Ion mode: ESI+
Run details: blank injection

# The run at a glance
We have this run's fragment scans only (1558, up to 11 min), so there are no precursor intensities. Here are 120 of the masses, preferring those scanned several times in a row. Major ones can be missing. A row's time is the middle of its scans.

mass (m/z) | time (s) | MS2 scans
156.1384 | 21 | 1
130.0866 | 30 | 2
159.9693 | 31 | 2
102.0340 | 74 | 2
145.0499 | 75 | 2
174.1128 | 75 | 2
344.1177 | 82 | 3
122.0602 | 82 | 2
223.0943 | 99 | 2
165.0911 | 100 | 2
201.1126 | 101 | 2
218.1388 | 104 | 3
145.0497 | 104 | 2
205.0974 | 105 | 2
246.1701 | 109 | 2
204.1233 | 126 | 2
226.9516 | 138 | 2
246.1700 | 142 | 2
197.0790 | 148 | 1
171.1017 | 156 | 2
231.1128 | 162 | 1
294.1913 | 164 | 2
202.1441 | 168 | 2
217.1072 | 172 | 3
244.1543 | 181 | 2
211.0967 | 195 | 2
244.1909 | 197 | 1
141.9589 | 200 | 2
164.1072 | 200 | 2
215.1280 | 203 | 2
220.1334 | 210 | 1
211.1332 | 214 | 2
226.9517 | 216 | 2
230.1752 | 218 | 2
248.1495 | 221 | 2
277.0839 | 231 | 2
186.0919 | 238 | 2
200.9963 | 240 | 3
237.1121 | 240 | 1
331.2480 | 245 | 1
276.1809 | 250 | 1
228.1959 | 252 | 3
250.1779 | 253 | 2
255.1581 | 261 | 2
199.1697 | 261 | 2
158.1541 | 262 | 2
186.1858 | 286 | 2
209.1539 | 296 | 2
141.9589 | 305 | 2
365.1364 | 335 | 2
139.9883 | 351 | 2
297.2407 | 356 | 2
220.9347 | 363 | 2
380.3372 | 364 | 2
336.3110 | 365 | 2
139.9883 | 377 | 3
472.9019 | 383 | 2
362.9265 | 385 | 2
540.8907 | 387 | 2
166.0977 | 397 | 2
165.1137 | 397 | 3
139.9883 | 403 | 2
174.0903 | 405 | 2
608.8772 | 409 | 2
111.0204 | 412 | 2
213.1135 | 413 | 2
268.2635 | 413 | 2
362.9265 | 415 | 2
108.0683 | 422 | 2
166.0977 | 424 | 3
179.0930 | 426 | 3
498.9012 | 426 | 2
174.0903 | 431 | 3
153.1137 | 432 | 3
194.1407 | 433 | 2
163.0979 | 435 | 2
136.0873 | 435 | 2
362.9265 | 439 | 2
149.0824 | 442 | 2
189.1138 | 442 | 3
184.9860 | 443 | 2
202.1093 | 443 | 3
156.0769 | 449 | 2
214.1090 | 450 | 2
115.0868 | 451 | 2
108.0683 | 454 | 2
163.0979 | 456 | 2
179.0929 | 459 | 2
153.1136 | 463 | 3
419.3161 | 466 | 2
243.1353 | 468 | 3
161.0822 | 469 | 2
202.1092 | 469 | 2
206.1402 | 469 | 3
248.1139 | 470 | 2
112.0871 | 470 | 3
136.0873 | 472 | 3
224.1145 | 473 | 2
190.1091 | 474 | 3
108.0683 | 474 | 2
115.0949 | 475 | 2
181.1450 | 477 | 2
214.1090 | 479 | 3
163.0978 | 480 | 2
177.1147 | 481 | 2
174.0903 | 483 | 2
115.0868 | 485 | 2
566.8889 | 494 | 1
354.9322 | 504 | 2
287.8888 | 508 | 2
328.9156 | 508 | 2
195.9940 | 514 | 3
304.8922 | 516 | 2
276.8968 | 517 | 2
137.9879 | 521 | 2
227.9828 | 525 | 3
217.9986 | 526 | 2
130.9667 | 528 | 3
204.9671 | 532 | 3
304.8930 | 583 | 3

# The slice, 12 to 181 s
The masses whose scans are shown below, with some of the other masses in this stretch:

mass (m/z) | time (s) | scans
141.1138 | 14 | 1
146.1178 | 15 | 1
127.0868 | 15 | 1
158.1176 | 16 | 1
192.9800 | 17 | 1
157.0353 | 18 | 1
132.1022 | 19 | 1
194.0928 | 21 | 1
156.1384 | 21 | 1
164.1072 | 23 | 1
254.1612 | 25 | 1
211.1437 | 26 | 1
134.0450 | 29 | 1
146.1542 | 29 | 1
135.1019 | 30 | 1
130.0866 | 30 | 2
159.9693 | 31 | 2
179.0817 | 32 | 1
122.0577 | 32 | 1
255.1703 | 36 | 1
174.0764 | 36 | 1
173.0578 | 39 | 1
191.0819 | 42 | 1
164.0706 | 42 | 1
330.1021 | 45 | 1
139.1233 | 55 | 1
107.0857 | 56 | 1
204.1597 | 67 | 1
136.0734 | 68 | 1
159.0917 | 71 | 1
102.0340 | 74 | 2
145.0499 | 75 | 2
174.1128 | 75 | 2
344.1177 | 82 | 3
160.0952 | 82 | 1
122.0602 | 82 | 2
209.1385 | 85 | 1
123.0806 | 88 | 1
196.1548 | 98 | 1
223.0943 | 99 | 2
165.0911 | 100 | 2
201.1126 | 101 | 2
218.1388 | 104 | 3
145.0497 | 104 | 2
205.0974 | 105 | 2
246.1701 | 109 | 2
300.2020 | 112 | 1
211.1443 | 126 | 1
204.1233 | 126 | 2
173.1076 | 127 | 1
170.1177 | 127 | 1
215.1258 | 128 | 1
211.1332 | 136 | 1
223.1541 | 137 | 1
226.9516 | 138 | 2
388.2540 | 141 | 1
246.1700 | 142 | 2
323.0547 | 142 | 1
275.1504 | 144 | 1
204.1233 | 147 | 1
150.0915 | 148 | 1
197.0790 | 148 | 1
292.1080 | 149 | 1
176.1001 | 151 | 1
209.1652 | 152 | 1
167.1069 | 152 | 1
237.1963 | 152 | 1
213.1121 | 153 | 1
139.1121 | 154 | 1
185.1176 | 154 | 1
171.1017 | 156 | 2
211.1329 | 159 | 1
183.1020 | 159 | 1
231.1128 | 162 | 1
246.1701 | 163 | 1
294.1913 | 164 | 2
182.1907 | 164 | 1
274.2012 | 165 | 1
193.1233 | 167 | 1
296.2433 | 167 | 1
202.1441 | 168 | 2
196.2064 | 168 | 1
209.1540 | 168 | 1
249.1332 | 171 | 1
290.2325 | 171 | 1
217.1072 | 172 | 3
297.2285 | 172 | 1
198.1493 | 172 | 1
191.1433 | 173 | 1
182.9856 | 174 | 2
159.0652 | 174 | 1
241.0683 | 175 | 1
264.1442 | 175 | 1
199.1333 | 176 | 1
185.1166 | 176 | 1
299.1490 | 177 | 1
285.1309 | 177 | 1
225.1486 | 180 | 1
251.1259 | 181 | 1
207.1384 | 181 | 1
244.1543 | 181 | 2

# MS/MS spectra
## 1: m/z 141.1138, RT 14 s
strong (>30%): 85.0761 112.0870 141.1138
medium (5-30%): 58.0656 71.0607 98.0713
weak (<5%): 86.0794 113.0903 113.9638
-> [M+H]+, C6H12N4, C1N2CN3CN1CN(C2)C3, Methenamine [level 2]. Compound class: Organoheterocyclic compounds / Triazinanes.
Peak assignments:
- 58.0656 = C3H8N+ (C3H5N3 lost)
- 71.0607 = C3H7N2+ (C3H6N2 lost)
- 85.0761 = C4H9N2+ (C2H4N2 lost)
- 98.0713 = C4H8N3+ (C2H5N lost)
- 112.0870 = C5H10N3+ (CH3N lost)
- 141.1138 = C6H13N4+ precursor

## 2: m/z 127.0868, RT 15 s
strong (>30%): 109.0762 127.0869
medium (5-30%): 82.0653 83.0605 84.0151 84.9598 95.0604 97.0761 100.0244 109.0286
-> C6H11N2O+; most likely C6H10N2O as [M+H]+. No structure assigned.
Peak assignments:
- 82.0653 = C5H8N+ (CH3NO lost)
- 83.0605 = C4H7N2+ (C2H4O lost)
- 95.0604 = C5H7N2+ (CH4O lost)
- 97.0761 = C5H9N2+ (CH2O lost)
- 109.0762 = C6H9N2+ (H2O lost)
- 127.0869 = C6H11N2O+ precursor

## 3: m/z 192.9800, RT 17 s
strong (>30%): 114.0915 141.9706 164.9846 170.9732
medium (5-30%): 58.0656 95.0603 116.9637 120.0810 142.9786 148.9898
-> Mass differences fit CO to 164.9846, CO2 to 148.9898. No confident formula. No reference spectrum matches.

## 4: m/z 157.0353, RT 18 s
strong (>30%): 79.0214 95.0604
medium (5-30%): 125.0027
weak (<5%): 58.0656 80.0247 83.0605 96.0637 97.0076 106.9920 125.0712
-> Composition C4H13O2S2+; not identified further.
Peak assignments:
- 79.0214 = C2H7OS+ (C2H6OS lost)

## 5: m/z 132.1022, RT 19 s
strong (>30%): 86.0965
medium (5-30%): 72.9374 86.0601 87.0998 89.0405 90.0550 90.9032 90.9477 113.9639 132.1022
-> C6H14NO2+; most likely C6H13NO2 as [M+H]+. No structure assigned. Class: Carboxylic acids and derivatives.
Possible structures for C6H13NO2 [M+H]+ (probability):
- Leucine, CC(C)CC(N)C(=O)O: 22%
- Isoleucine, CCC(C)C(N)C(=O)O: 12%
- Norleucine, CCCCC(N)C(=O)O: 5%
- not listed: 61%
Peak assignments:
- 86.0601 = C4H8NO+ (C2H6O lost)
- 86.0965 = C5H12N+ (CH2O2 lost)
- 90.0550 = C3H8NO2+ (C3H6 lost)
- 132.1022 = C6H14NO2+ precursor

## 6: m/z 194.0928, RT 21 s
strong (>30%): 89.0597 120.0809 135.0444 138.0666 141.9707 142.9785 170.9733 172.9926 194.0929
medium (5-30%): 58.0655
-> Tentative composition C9H12N3O2+. The call may need more than this one scan.

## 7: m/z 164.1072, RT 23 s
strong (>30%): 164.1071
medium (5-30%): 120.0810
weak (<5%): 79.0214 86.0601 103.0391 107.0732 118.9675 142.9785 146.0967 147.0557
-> Composition C10H14NO+; not identified further.
Peak assignments:
- 86.0601 = C4H8NO+ (C6H6 lost)
- 107.0732 = C7H9N+•
- 120.0810 = C8H10N+ (C2H4O lost)
- 146.0967 = C10H12N+ (H2O lost)
- 164.1071 = C10H14NO+ precursor

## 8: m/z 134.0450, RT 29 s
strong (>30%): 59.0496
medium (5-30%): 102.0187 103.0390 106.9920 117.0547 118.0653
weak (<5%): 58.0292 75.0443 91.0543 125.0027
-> C4H8NO4+; most likely C4H7NO4 as [M+H]+. No structure assigned.
Peak assignments:
- 59.0496 = C3H7O+ (CHNO3 lost)
- 102.0187 = C3H4NO3+ (CH4O lost)

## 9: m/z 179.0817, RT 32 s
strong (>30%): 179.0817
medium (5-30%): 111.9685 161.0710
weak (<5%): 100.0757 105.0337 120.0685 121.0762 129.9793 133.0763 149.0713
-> Composition C9H11N2O2+; not identified further.
Peak assignments:
- 105.0337 = C7H5O+ (C2H6N2O lost)
- 120.0685 = C7H8N2+•
- 121.0762 = C7H9N2+ (C2H2O2 lost)
- 133.0763 = C8H9N2+ (CH2O2 lost)
- 149.0713 = C8H9N2O+ (CH2O lost)
- 161.0710 = C9H9N2O+ (H2O lost)
- 179.0817 = C9H11N2O2+ precursor

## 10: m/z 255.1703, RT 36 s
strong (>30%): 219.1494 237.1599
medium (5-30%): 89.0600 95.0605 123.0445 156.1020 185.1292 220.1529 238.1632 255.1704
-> C13H23N2O3+; most likely C13H22N2O3 as [M+H]+. No structure assigned.
Peak assignments:
- 95.0605 = C5H7N2+
- 123.0445 = C7H7O2+
- 156.1020 = C8H14NO2+ (C5H9NO lost)
- 185.1292 = C9H17N2O2+ (C4H6O lost)
- 219.1494 = C13H19N2O+ (2 H2O lost)
- 237.1599 = C13H21N2O2+ (H2O lost)
- 255.1704 = C13H23N2O3+ precursor

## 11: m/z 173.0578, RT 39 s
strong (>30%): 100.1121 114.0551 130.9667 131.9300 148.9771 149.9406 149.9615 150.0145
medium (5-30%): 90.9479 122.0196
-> Small ions: 114.0551 C5H8NO2+. No confident formula. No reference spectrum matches.

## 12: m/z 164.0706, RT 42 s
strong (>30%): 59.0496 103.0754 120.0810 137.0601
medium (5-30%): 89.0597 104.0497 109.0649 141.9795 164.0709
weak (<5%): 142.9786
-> C9H10NO2+; most likely C9H9NO2 as [M+H]+. No structure assigned.
Peak assignments:
- 59.0496 = C3H7O+
- 104.0497 = C7H6N+ (C2H4O2 lost)
- 109.0649 = C7H9O+ (C2HNO lost)
- 120.0810 = C8H10N+ (CO2 lost)
- 137.0601 = C8H9O2+ (HCN lost)
- 164.0709 = C9H10NO2+ precursor

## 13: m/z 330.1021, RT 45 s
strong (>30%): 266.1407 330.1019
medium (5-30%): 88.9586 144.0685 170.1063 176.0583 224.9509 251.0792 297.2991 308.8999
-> No confident formula. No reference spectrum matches.

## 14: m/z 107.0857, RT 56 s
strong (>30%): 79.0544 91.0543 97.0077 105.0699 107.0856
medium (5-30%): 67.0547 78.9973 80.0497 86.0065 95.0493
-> Composition C8H11+; not identified further.
Peak assignments:
- 67.0547 = C5H7+ (C3H4 lost)
- 79.0544 = C6H7+ (C2H4 lost)
- 91.0543 = C7H7+ (CH4 lost)
- 107.0856 = C8H11+ precursor

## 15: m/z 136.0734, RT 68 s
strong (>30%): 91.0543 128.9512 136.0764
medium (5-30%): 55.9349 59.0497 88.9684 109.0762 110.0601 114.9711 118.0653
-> Composition C8H10NO+; not identified further.
Peak assignments:
- 59.0497 = C3H7O+ (C5H3N lost)
- 91.0543 = C7H7+ (CH3NO lost)
- 110.0601 = C6H8NO+ (C2H2 lost)
- 118.0653 = C8H8N+ (H2O lost)
- 136.0764 = C8H10NO+ precursor

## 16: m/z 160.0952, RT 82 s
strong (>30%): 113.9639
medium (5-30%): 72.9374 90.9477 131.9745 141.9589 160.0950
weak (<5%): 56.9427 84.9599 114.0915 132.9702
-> Tentative composition C10H11N2+. The selected precursor is its M+1 isotope peak.

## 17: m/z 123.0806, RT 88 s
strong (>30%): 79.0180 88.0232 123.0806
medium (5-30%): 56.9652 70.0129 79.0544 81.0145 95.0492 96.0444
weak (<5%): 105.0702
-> C8H11O+; most likely C8H10O as [M+H]+. No structure assigned.
Peak assignments:
- 79.0180 = C5H3O+ (C3H8 lost)
- 79.0544 = C6H7+ (C2H4O lost)
- 95.0492 = C6H7O+ (C2H4 lost)
- 123.0806 = C8H11O+ precursor

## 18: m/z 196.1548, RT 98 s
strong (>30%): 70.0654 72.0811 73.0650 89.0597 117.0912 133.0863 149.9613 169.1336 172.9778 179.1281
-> Composition C8H22NO4+; not identified further. Class: Organooxygen compounds.
Peak assignments:
- 73.0650 = C4H9O+
- 89.0597 = C4H9O2+
- 117.0912 = C6H13O2+
- 133.0863 = C6H13O3+
- 179.1281 = C8H19O4+ (NH3 lost)

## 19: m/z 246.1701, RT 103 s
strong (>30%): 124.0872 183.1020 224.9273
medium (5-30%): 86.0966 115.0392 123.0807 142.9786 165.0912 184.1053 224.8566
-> C12H24NO4+; most likely C12H20O4 as [M+NH4]+. No structure assigned.
Peak assignments:
- 115.0392 = C5H7O3+
- 123.0807 = C8H11O+
- 165.0912 = C10H13O2+
- 183.1020 = C10H15O3+

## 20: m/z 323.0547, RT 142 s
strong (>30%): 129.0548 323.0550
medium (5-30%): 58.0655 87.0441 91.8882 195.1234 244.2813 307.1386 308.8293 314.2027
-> Small ions: 129.0548 C6H9O3+, 87.0441 C4H7O2+, 58.0655 C3H8N+. No confident formula. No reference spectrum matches.

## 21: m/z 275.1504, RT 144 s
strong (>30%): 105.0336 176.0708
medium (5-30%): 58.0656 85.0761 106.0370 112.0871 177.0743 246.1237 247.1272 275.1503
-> Level 4: C14H18N4O2 | [M+H]+.
Peak assignments:
- 58.0656 = C3H8N+
- 85.0761 = C4H9N2+
- 105.0336 = C7H5O+
- 112.0871 = C5H10N3+
- 176.0708 = C10H10NO2+ (C4H9N3 lost)
- 246.1237 = C13H16N3O2+ (CH3N lost)
- 275.1503 = C14H19N4O2+ precursor

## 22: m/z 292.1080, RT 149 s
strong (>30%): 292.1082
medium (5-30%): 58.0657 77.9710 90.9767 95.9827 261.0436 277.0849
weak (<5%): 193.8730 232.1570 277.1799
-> Small ions: 58.0657 C3H8N+. No confident formula. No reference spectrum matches.

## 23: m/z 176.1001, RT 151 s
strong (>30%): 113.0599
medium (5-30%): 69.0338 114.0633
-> C8H15O4+; most likely C8H14O4 as [M+H]+. No structure assigned. The selected precursor is its M+1 isotope peak.

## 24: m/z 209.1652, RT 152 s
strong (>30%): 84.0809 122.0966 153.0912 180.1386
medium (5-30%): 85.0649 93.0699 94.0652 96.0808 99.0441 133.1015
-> C12H21N2O+; most likely C12H20N2O as [M+H]+. No structure assigned.
Peak assignments:
- 84.0809 = C5H10N+
- 85.0649 = C5H9O+
- 93.0699 = C7H9+
- 94.0652 = C6H8N+
- 96.0808 = C6H10N+
- 122.0966 = C8H12N+ (C4H9NO lost)
- 133.1015 = C10H13+ (C2H8N2O lost)
- 180.1386 = C11H18NO+ (CH3N lost)

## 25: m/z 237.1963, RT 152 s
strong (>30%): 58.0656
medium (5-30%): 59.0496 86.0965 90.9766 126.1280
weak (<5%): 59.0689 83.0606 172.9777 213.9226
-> Tentative composition C14H25N2O+.
Peak assignments:
- 58.0656 = C3H8N+
- 59.0496 = C3H7O+
- 86.0965 = C5H12N+
- 126.1280 = C8H16N+

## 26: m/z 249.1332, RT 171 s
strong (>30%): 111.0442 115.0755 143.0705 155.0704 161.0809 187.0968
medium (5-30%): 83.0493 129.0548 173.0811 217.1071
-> C11H21O6+; most likely C11H20O6 as [M+H]+. No structure assigned.
Possible structures for C11H20O6 [M+H]+ (probability):
- 6-O-[2-(2-hydroxyethoxy)ethyl] 1-O-methyl hexanedioate, COC(=O)CCCCC(=O)OCCOCCO (in silico): 13%
- O=C(O)CCCCCC(=O)OCCOCCO (in silico): 4%
- not listed: 83%
Peak assignments:
- 83.0493 = C5H7O+
- 111.0442 = C6H7O2+
- 115.0755 = C6H11O2+
- 129.0548 = C6H9O3+
- 143.0705 = C7H11O3+
- 155.0704 = C8H11O3+
- 161.0809 = C7H13O4+ (C4H8O2 lost)
- 173.0811 = C8H13O4+ (C3H8O2 lost)
- 187.0968 = C9H15O4+ (C2H6O2 lost)
- 217.1071 = C10H17O5+ (CH4O lost)

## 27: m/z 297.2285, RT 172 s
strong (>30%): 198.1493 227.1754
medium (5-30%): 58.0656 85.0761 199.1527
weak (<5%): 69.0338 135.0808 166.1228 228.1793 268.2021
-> Tentative formulas, best first: C15H29N4O2+, score 0.70. If C15H29N4O2+: assigned product ions: 268.2021 C14H26N3O2+, 227.1754 C12H23N2O2+, 198.1493 C11H20NO2+, 85.0761 C4H9N2+, 58.0656 C3H8N+. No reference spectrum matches.

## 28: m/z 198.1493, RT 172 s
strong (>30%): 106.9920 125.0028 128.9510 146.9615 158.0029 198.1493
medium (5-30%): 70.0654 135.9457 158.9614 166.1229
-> Tentative composition C11H20NO2+. Another ion of the same compound would help confirm this. Much of the strong signal is not assigned to this ion.

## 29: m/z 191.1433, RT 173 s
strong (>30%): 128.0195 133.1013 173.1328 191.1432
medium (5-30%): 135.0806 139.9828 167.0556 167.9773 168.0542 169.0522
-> Tentative composition C13H19O+. Much of the strong signal is not assigned to this ion.

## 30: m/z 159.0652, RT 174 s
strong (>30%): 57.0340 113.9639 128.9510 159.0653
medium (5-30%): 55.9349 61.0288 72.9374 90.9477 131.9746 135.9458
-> Composition C7H11O4+; not identified further. May be an in-source fragment. Much of the strong signal is not assigned to this ion.

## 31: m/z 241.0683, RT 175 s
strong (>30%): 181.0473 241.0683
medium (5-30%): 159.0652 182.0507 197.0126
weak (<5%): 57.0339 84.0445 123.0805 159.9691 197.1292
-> Likely triacetin, CC(=O)OCC(COC(C)=O)OC(C)=O (C9H14O6, [M+Na]+).
Possible structures for C9H14O6 [M+Na]+ (probability):
- triacetin, CC(=O)OCC(COC(C)=O)OC(C)=O: 88%
- not listed: 12%
Peak assignments:
- 57.0339 = C3H5O+
- 159.0652 = C7H11O4+ (C2H3NaO2 lost)
- 181.0473 = C7H10NaO4+ (C2H4O2 lost)
- 241.0683 = C9H14NaO6+ precursor

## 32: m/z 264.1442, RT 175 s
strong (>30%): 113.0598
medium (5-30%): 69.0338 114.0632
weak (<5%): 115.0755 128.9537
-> C11H22NO6+; most likely C11H18O6 as [M+NH4]+. No structure assigned. A better scan would help confirm this.
Peak assignments:
- 69.0338 = C4H5O+
- 113.0598 = C6H9O2+

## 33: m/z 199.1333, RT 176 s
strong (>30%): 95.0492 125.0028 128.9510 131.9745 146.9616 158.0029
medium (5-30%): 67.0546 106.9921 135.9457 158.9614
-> Tentative composition C11H19O3+. Much of the strong signal is not assigned to this ion.

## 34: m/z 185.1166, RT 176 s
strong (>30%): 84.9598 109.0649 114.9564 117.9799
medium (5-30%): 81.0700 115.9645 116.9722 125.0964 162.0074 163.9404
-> Mass differences fit C2H4O2 to 125.0964. Small ions: 125.0964 C8H13O+, 109.0649 C7H9O+, 81.0700 C6H9+. No confident formula. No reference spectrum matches.

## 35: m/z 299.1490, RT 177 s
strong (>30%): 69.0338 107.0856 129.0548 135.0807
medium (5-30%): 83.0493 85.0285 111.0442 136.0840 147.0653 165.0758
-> C15H23O6+; most likely C15H22O6 as [M+H]+. No structure assigned.
Possible structures for C15H22O6 [M+H]+ (probability):
- Cc1ccc(C2OCC(O)C(C(O)C(O)CO)O2)cc1C: 14%
- Cc1ccc(C2OC(CO)C(O)C(C(O)CO)O2)cc1C: 11%
- Cc1ccc(C2OCC(O)C(C(O)C(O)CO)O2)c(C)c1: 5%
- not listed: 70%
Peak assignments:
- 69.0338 = C4H5O+
- 83.0493 = C5H7O+
- 85.0285 = C4H5O2+
- 107.0856 = C8H11+
- 111.0442 = C6H7O2+
- 129.0548 = C6H9O3+
- 135.0807 = C9H11O+
- 147.0653 = C6H11O4+
- 165.0758 = C6H13O5+

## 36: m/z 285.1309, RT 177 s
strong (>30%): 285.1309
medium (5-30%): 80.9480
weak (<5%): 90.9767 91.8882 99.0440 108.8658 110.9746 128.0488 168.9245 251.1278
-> Composition C12H22NaO6+; not identified further. Another ion of the same compound would help confirm this.

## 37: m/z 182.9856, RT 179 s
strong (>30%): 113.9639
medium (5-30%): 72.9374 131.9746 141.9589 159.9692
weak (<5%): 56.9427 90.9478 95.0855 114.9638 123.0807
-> Reads as inorganic or metal-containing ion.

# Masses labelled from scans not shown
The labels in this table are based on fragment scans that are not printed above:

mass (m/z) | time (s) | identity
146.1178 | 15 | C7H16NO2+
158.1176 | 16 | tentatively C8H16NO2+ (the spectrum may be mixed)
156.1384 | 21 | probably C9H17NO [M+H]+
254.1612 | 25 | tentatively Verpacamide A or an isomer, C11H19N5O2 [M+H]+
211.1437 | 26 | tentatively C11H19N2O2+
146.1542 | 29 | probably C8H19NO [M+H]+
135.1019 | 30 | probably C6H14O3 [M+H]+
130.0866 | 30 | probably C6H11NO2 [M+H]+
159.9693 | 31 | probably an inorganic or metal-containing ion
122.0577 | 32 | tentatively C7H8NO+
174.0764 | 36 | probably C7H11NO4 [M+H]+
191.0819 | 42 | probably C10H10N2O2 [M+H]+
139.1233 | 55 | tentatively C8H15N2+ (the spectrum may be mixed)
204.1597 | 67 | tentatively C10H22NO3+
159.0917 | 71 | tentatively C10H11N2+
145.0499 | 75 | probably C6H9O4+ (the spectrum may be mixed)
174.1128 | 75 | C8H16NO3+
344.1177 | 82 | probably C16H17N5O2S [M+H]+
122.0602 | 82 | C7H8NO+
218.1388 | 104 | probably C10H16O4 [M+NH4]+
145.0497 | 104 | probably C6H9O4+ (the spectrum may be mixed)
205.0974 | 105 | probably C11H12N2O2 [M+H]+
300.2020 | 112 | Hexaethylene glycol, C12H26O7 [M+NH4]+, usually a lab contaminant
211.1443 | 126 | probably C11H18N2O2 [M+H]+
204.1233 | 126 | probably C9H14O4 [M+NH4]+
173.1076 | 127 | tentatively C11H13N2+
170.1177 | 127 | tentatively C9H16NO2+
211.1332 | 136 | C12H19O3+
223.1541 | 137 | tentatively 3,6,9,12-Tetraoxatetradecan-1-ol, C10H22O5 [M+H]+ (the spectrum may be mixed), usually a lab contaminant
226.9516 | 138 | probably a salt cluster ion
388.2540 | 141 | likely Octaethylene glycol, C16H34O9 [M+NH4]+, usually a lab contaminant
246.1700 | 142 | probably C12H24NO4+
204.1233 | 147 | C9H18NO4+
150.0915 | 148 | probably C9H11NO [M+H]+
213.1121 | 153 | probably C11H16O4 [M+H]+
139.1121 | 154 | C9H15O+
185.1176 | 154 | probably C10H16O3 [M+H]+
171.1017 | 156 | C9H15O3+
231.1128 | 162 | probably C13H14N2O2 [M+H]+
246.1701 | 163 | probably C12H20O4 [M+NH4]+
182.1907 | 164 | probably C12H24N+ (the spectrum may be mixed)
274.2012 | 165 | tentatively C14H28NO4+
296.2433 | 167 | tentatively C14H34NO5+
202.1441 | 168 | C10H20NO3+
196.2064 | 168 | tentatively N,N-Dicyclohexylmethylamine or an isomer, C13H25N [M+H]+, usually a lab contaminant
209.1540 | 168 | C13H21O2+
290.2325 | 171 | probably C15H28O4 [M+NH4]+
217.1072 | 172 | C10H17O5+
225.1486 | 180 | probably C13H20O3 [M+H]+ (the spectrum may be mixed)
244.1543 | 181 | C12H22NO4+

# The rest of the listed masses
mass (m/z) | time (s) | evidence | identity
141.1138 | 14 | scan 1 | putatively Methenamine, C6H12N4 [M+H]+, usually a lab contaminant
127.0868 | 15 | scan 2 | probably C6H10N2O [M+H]+
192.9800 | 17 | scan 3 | unassigned
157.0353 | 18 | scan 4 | C4H13O2S2+
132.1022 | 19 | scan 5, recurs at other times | probably C6H13NO2 [M+H]+ (perhaps background, or a peak's tail)
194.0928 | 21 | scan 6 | tentatively C9H12N3O2+
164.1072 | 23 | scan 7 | C10H14NO+
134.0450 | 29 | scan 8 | probably C4H7NO4 [M+H]+
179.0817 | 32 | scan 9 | C9H11N2O2+
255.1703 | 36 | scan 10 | probably C13H22N2O3 [M+H]+
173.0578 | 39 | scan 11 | unassigned
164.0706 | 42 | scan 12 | probably C9H9NO2 [M+H]+
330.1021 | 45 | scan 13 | unassigned
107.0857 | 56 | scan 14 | C8H11+
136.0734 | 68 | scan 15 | C8H10NO+
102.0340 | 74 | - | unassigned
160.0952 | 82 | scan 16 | perhaps an isotope peak of C10H11N2+
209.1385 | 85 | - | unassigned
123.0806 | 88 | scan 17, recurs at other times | probably C8H10O [M+H]+ (perhaps background, or a peak's tail)
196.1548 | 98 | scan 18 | C8H22NO4+
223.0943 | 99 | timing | probably [M+Na]+ of the molecule that gives 218.1388 (C10H16O4)
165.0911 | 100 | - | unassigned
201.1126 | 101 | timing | probably [M+H]+ of the molecule that gives 218.1388 (C10H16O4)
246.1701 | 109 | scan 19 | probably C12H20O4 [M+NH4]+
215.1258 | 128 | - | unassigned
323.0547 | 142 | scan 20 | unassigned
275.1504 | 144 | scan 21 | probably C14H18N4O2 [M+H]+
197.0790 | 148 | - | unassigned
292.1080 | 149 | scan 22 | unassigned
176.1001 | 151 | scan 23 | perhaps an isotope peak of C8H15O4+
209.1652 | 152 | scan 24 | probably C12H20N2O [M+H]+
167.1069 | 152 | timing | probably [M+H-H2O]+ of the molecule that gives 185.1176 (C10H16O3)
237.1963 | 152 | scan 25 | tentatively C14H25N2O+
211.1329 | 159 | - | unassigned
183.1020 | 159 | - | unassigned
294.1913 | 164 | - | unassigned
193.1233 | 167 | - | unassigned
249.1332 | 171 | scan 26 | probably C11H20O6 [M+H]+
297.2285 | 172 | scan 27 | unassigned
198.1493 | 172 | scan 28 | tentatively C11H20NO2+ (the spectrum may be mixed)
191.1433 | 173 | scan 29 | tentatively C13H19O+ (the spectrum may be mixed)
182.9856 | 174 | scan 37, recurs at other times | probably an inorganic or metal-containing ion (perhaps background, or a peak's tail)
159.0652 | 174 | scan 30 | probably C7H11O4+ (the spectrum may be mixed)
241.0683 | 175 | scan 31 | likely triacetin, C9H14O6 [M+Na]+
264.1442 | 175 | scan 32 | probably C11H18O6 [M+NH4]+
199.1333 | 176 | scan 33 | tentatively C11H19O3+ (the spectrum may be mixed)
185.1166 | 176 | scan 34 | unassigned
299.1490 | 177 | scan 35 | probably C15H22O6 [M+H]+
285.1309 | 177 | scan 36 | probably C12H22NaO6+
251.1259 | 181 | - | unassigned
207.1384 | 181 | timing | probably [M+H-H2O]+ of the molecule that gives 225.1486 (C13H20O3)

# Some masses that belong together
- At 104 s, 3 masses probably come from one molecule, C10H16O4: 218.1388 [M+NH4]+, 201.1126 [M+H]+ and 223.0943 [M+Na]+.
- At 154 s, 2 masses probably come from one molecule, C10H16O3: 185.1176 [M+H]+ and 167.1069 [M+H-H2O]+.
- At 180 s, 2 masses probably come from one molecule, C13H20O3: 225.1486 [M+H]+ and 207.1384 [M+H-H2O]+.